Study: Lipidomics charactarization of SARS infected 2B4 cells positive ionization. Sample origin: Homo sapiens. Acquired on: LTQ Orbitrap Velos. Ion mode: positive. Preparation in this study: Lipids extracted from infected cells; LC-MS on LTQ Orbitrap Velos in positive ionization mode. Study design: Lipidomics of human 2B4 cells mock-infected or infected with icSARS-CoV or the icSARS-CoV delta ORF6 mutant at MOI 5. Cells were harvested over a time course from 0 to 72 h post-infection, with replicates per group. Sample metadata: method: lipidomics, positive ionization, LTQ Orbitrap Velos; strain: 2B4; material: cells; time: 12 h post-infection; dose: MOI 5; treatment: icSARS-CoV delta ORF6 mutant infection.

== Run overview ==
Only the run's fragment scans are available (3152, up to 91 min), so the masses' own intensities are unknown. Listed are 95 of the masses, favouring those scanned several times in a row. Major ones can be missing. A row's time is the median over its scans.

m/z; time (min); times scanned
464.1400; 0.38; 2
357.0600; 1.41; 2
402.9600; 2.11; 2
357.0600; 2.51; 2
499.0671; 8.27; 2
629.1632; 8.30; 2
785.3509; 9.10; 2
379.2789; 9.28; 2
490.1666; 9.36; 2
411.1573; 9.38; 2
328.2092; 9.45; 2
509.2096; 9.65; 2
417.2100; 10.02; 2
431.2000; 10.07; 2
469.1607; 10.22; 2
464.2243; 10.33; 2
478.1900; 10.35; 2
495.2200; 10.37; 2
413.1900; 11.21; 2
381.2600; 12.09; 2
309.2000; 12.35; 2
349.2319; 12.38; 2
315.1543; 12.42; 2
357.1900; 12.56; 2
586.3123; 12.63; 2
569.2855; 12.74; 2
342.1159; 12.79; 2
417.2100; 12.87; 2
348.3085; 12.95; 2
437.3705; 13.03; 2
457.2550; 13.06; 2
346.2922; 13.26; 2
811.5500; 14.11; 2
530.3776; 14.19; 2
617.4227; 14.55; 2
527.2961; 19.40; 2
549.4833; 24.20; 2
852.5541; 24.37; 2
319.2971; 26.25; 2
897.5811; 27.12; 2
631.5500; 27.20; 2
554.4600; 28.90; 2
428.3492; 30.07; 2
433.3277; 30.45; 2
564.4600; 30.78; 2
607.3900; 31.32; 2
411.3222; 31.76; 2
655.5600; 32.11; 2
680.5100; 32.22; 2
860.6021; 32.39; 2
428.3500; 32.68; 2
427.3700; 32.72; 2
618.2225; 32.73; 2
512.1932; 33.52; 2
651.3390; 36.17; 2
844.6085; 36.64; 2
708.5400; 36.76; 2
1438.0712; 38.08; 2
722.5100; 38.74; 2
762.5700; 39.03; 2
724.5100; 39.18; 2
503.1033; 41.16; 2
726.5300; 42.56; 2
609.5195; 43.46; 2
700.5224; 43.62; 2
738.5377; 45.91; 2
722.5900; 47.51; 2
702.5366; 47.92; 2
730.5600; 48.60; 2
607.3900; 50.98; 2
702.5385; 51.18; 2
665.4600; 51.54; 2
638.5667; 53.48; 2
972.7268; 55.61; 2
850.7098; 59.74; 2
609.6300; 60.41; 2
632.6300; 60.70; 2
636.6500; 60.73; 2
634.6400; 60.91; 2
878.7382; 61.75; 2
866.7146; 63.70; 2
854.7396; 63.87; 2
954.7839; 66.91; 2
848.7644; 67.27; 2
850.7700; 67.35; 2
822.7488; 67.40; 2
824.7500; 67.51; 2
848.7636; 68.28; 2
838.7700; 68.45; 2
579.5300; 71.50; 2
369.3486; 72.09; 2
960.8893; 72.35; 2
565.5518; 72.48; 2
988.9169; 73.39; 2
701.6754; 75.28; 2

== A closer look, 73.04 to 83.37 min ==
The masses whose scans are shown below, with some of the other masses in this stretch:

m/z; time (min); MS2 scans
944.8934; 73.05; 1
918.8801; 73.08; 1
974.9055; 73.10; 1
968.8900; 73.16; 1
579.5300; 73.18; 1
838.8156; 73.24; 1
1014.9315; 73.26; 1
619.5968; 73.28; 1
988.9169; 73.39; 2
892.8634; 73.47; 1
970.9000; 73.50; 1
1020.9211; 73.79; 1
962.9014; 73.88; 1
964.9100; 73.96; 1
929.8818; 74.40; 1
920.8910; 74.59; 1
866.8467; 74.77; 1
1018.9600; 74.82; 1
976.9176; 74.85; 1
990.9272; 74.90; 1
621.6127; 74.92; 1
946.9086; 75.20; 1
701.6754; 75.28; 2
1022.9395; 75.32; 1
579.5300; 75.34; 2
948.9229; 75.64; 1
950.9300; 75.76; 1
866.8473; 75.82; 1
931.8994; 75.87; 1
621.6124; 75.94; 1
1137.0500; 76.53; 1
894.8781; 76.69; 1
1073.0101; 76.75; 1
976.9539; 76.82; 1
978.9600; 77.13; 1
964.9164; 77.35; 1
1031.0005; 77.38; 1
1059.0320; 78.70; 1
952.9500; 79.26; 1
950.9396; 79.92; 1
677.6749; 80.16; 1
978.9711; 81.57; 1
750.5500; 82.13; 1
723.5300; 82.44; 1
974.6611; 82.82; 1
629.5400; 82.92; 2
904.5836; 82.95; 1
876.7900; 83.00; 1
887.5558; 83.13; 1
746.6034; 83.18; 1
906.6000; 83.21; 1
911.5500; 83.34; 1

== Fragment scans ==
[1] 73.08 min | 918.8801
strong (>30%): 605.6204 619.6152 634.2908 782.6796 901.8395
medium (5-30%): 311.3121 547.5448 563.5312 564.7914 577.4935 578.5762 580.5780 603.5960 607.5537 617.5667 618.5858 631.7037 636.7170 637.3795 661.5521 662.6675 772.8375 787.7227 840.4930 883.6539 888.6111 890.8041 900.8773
Tentative composition C59H116NO5+. This scan alone may not settle the call.

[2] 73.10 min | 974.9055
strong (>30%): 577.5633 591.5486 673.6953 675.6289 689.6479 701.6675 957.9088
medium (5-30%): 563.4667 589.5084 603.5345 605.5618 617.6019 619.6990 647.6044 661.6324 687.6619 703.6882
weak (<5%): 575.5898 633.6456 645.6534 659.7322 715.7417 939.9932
triacylglycerol; TG 59:2; C62H116O6; [M+NH4]+.
Peaks: 703.6882 C47H91O3+; 687.6619 C46H87O3+

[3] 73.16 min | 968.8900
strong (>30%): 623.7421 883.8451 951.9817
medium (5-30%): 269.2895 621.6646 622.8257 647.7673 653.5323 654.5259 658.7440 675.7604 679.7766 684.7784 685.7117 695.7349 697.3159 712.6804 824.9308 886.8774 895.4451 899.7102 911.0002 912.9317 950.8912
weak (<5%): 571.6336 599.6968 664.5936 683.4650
Tentative composition C63H118NO5+. This scan alone may not settle the call.

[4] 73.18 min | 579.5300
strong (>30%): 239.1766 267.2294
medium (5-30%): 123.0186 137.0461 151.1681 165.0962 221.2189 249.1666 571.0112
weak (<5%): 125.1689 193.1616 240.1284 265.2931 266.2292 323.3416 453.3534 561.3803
Tentative composition C37H71O4+.

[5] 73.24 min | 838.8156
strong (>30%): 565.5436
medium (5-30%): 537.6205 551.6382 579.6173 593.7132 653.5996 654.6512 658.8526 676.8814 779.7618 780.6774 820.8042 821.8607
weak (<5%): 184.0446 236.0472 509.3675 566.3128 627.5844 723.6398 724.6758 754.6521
Tentative composition C53H108NO5+.

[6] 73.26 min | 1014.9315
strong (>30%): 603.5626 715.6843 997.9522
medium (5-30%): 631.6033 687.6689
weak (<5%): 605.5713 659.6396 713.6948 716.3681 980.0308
Tentative composition C65H124NO6+. This scan alone may not settle the call.

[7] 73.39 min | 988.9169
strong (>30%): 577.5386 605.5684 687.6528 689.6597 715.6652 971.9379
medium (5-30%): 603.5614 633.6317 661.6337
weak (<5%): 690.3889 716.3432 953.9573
Tentative composition C63H122NO6+. (p = 0.76)

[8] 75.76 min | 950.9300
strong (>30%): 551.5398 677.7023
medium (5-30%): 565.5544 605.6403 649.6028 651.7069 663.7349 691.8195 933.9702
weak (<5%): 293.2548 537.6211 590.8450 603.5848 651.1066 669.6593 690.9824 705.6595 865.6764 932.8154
Tentative composition C61H122NO5+. What was isolated is the M+2 isotope of that ion. (p = 0.58)

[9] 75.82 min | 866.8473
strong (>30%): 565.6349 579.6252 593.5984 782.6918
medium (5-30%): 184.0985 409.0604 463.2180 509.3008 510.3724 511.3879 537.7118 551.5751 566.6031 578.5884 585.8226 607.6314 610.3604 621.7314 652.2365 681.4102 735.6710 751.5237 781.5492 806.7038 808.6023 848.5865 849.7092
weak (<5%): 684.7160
Tentative composition C55H112NO5+. This scan alone may not settle the call.

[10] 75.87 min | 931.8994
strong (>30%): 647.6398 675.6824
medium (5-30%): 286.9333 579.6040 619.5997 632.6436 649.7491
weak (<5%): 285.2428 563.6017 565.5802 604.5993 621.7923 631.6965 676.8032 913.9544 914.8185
Tentative composition C61H119O5+. This scan alone may not settle the call.

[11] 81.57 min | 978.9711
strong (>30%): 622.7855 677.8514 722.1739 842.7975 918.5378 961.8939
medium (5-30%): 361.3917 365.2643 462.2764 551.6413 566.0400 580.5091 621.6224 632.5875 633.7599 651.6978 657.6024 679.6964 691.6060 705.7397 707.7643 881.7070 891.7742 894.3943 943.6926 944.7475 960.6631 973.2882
Tentative composition C63H128NO5+. Much of the strong signal is not assigned to this ion.

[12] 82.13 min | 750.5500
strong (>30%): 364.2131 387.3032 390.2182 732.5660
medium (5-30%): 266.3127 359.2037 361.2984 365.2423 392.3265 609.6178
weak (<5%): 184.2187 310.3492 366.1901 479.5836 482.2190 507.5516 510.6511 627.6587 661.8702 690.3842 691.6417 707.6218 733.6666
Candidate ion formulas, none certain: C40H82NO7P2+, score 0.59. Top candidate: [M+H]+ of C40H81NO7P2. Assuming C40H82NO7P2+: peaks explained: 392.3265 C21H47NO3P+, 387.3032 C29H39+, 364.2131 C17H36NO3P2+. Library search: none.

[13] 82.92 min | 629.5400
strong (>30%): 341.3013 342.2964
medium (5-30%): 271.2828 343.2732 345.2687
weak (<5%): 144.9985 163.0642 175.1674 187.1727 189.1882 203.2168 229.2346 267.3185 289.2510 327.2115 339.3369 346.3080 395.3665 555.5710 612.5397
Candidate ion formulas, none certain: C36H73N2O6+, score 0.13. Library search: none.

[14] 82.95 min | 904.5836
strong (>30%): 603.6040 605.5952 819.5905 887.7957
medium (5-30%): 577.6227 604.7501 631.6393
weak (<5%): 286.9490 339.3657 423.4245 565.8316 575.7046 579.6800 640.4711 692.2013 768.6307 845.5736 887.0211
Tentative composition C47H87NO13P+. (p = 0.58).
Peaks: 768.6307 C45H86NO8+; 605.5952 C44H77+; 603.6040 C41H79O2+; 577.6227 C40H81O+

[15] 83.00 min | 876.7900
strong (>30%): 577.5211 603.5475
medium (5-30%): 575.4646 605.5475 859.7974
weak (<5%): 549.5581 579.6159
Tentative composition C55H106NO6+. This scan alone may not settle the call.

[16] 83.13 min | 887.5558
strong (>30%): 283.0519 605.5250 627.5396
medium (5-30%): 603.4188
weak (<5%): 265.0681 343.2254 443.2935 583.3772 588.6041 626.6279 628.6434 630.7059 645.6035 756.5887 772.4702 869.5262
Tentative composition C47H84O13P+. This scan alone may not settle the call. (p = 0.69)

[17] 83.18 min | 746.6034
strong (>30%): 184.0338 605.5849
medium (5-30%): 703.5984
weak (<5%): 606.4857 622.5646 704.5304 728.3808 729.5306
Neutral losses: HNCO to 703.5984, C2H8NO4P to 605.5849. No confident formula. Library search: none.

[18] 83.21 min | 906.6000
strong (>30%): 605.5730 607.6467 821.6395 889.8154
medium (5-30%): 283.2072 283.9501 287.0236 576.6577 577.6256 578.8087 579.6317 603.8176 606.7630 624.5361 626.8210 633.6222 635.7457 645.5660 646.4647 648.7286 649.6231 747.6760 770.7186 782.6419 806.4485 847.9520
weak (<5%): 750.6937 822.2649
A weak lead: PI 38:3, C47H85O13P, [M+NH4]+.

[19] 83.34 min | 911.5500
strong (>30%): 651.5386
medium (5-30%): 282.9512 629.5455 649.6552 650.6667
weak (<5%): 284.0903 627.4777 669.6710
A weak lead: PI 38:3, C47H85O13P, [M+Na]+. (p = 0.52)

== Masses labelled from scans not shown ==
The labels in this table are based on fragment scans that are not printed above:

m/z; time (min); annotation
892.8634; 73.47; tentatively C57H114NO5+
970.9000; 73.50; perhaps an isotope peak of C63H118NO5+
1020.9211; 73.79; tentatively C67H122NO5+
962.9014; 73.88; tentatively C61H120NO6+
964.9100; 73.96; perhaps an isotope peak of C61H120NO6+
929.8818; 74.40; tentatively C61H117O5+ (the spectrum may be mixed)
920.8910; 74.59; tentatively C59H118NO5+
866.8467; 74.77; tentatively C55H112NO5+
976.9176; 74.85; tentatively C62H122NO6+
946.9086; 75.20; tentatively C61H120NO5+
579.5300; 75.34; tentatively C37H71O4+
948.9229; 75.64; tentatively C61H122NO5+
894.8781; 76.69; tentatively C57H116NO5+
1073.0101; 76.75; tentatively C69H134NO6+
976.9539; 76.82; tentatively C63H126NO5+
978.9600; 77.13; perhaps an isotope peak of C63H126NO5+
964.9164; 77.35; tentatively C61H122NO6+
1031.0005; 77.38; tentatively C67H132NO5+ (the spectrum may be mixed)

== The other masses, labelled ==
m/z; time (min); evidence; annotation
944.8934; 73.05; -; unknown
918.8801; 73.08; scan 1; tentatively C59H116NO5+
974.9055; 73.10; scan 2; TG 59:2, C62H116O6 [M+NH4]+
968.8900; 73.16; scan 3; tentatively C63H118NO5+
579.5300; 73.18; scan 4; tentatively C37H71O4+
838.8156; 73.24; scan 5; tentatively C53H108NO5+
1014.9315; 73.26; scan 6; tentatively C65H124NO6+
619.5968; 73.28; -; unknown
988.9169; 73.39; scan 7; tentatively C63H122NO6+
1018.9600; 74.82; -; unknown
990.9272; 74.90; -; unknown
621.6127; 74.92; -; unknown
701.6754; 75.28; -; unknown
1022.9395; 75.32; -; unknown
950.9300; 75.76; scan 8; perhaps an isotope peak of C61H122NO5+
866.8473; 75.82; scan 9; tentatively C55H112NO5+
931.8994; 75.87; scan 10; tentatively C61H119O5+
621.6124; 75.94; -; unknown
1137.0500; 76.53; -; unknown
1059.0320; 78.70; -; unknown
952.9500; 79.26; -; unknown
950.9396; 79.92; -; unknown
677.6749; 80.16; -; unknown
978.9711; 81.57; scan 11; tentatively C63H128NO5+ (the spectrum may be mixed)
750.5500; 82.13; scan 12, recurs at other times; unknown (perhaps background, or a peak's tail)
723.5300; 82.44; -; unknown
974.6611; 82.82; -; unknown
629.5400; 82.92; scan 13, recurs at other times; unknown (perhaps background, or a peak's tail)
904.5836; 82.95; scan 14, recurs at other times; tentatively C47H87NO13P+ (perhaps background, or a peak's tail)
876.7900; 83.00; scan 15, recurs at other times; tentatively C55H106NO6+ (perhaps background, or a peak's tail)
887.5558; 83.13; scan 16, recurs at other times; tentatively C47H84O13P+ (perhaps background, or a peak's tail)
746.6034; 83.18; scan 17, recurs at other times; unknown (perhaps background, or a peak's tail)
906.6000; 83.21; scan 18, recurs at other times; tentatively PI 38:3, C47H85O13P [M+NH4]+ (perhaps background, or a peak's tail)
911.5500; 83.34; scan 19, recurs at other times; tentatively PI 38:3, C47H85O13P [M+Na]+ (perhaps background, or a peak's tail)